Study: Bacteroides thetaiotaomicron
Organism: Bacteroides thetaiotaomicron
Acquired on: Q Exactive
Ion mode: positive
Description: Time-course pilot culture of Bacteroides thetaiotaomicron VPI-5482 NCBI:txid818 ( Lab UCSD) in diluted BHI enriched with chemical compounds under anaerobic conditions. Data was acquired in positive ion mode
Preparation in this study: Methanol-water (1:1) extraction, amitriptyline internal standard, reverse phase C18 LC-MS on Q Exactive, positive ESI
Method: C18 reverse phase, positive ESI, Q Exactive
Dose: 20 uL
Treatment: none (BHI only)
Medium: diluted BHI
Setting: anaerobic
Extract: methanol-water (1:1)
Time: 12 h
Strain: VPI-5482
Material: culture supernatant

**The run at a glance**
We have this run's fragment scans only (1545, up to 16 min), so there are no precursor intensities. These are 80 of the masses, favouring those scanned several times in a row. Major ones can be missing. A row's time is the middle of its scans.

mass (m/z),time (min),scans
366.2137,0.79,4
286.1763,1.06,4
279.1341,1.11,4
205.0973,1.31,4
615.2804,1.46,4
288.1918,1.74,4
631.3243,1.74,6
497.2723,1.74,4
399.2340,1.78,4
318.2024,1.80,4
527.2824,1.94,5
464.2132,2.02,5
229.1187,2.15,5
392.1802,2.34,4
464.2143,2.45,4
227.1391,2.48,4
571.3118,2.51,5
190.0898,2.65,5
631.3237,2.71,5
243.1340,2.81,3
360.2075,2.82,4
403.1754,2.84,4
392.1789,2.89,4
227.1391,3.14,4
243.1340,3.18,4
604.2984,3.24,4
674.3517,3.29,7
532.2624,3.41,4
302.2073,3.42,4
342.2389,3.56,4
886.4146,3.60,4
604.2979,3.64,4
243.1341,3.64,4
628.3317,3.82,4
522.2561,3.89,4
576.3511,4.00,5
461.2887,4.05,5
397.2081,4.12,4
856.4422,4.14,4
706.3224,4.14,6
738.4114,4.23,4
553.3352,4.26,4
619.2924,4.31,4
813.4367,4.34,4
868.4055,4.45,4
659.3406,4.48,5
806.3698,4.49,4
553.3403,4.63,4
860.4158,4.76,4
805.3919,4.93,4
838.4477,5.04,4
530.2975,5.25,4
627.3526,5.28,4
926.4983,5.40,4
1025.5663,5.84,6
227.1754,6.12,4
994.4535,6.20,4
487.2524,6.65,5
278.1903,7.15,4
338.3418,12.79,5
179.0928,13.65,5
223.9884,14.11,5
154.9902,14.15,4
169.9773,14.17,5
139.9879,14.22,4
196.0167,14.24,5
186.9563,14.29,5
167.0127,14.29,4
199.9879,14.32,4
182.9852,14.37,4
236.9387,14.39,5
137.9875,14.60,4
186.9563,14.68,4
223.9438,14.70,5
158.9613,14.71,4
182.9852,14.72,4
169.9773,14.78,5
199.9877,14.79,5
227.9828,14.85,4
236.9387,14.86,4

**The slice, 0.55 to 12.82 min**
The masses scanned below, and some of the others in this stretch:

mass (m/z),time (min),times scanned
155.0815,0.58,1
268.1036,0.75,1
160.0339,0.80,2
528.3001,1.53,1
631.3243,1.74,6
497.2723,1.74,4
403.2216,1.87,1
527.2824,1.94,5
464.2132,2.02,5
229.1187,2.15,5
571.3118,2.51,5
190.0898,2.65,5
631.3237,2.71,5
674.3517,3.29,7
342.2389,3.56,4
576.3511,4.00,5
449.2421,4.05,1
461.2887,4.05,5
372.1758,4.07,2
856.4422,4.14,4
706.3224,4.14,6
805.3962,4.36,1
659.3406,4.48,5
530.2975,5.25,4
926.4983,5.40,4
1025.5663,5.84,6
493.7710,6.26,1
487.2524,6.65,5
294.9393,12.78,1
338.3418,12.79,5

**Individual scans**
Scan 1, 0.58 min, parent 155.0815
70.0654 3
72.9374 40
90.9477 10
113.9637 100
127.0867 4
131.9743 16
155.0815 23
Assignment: Reads as inorganic or metal-containing ion. This scan alone may not settle the call. Confidence 0.78.

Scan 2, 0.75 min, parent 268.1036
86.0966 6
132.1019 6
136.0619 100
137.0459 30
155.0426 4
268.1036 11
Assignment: [M+H]+ of C10H13N5O4, probably Adenosine, Nc1ncnc2c1ncn2C1OC(CO)C(O)C1O. Confidence 0.82. Likely class: Purine nucleosides.
Structure candidates for C10H13N5O4 [M+H]+, most likely first:
  Adenosine, Nc1ncnc2c1ncn2C1OC(CO)C(O)C1O (0.82)
  not listed (0.18)
Peak formulas, by exact mass:
  m/z 268.1036 precursor
  m/z 137.0459 C5H5N4O+
  m/z 136.0619 C5H6N5+ protonated adenine

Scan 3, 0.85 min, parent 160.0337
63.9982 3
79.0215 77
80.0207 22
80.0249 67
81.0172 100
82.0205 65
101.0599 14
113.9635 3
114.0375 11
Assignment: Not annotated.

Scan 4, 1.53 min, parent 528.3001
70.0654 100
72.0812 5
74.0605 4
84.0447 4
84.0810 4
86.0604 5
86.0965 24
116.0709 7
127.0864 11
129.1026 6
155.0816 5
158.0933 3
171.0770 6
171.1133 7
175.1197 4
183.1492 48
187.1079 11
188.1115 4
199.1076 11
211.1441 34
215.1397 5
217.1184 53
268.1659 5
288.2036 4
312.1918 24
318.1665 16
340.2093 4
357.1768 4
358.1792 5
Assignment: Low-mass fragments fit 171.1133 C8H15N2O2+, 171.0770 C7H11N2O3+, 129.1026 C6H13N2O+, 127.0864 C6H11N2O+, 116.0709 C5H10NO2+, 86.0965 C5H12N+, 72.0812 C4H10N+, 70.0654 C4H8N+. Possible markers: 86.0965 (leucine or isoleucine immonium), 70.0654 (proline immonium).

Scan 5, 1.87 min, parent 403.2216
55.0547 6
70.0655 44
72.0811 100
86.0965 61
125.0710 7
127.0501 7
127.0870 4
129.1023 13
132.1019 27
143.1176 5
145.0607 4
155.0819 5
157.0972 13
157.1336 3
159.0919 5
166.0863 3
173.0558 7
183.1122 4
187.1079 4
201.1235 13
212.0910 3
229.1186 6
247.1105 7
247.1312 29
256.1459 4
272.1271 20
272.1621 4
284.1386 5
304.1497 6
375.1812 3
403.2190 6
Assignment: Low-mass fragments fit 173.0558 C6H9N2O4+, 159.0919 C10H11N2+, 157.0972 C7H13N2O2+, 155.0819 C7H11N2O2+, 132.1019 C6H14NO2+, 129.1023 C6H13N2O+, 127.0501 C5H7N2O2+, 125.0710 C6H9N2O+, 86.0965 C5H12N+, 72.0811 C4H10N+, 70.0655 C4H8N+, 55.0547 C4H7+. Possible markers: 86.0965 (leucine or isoleucine immonium), 70.0655 (proline immonium).

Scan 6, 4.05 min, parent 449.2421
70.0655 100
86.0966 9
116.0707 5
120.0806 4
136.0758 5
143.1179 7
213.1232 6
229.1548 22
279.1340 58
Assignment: Ion formula probably C19H37N4O6S+. This ion alone may not settle the call. Confidence 0.57.
Peak formulas, by exact mass:
  m/z 229.1548 C11H21N2O3+
  m/z 213.1232 C10H17N2O3+
  m/z 143.1179 C7H15N2O+
  m/z 136.0758 C8H10NO+
  m/z 120.0806 C8H10N+
  m/z 116.0707 C5H10NO2+
  m/z 86.0966 C5H12N+
  m/z 70.0655 C4H8N+

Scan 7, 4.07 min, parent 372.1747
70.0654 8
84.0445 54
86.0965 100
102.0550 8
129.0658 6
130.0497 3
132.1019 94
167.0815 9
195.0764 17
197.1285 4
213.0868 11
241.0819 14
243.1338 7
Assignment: Low-mass fragments fit 167.0815 C8H11N2O2+, 132.1019 C6H14NO2+, 129.0658 C5H9N2O2+, 102.0550 C4H8NO2+, 86.0965 C5H12N+, 84.0445 C4H6NO+, 70.0654 C4H8N+. Possible markers: 86.0965 (leucine or isoleucine immonium), 84.0445 (glutamate or glutamine fragment).

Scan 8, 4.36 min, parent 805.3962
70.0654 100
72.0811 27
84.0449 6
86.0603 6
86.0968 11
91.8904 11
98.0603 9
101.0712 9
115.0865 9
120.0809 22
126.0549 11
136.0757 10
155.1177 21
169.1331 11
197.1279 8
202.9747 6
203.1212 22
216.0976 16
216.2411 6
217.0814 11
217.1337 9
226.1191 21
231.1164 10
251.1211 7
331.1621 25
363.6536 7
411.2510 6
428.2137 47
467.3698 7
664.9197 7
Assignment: Low-mass fragments fit 169.1331 C9H17N2O+, 155.1177 C8H15N2O+, 136.0757 C8H10NO+, 126.0549 C6H8NO2+, 120.0809 C8H10N+, 115.0865 C5H11N2O+, 101.0712 C4H9N2O+, 98.0603 C5H8NO+, 86.0968 C5H12N+, 86.0603 C4H8NO+, 84.0449 C4H6NO+, 72.0811 C4H10N+, 70.0654 C4H8N+. Possible markers: 120.0809 (phenylalanine immonium), 70.0654 (proline immonium).

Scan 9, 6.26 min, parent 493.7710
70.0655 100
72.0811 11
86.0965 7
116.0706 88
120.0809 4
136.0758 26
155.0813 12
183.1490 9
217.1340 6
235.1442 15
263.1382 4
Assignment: Low-mass fragments fit 155.0813 C7H11N2O2+, 136.0758 C8H10NO+, 116.0706 C5H10NO2+, 86.0965 C5H12N+, 72.0811 C4H10N+, 70.0655 C4H8N+. Possible markers: 136.0758 (tyrosine immonium), 70.0655 (proline immonium).

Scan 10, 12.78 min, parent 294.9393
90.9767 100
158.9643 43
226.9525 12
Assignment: Reads as salt cluster ion. Confidence 0.80.

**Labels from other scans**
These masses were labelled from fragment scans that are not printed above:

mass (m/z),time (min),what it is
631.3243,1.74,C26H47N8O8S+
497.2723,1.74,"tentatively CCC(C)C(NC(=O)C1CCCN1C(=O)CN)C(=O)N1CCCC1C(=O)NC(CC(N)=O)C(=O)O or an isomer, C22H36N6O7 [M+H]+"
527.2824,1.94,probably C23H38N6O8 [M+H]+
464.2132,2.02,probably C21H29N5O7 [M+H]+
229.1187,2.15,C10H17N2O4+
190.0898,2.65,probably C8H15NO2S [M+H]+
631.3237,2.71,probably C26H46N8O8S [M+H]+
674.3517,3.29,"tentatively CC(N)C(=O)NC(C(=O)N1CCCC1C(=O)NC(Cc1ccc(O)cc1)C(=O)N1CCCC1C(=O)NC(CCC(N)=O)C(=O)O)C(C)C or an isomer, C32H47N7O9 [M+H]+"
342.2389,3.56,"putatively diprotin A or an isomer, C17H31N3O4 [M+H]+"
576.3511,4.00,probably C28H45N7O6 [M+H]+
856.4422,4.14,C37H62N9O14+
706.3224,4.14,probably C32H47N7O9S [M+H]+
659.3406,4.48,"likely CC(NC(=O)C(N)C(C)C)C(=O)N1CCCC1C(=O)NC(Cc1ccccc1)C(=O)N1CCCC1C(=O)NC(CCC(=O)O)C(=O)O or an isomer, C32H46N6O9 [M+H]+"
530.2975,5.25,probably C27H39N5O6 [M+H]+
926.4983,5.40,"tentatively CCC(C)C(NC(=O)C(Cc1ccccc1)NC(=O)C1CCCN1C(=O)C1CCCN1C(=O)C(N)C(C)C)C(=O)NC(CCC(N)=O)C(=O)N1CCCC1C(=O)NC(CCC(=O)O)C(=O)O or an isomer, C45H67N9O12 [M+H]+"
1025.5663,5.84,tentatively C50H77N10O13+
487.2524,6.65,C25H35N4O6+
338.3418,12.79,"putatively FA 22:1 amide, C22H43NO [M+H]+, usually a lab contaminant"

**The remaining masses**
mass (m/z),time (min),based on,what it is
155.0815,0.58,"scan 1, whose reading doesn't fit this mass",unknown
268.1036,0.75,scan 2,"likely Adenosine, C10H13N5O4 [M+H]+"
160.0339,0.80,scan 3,unknown
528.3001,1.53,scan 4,unknown
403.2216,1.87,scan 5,unknown
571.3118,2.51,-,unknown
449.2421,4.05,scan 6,tentatively C19H37N4O6S+
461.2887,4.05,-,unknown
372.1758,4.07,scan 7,unknown
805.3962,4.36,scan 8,unknown
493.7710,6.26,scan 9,unknown
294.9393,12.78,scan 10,probably a salt cluster ion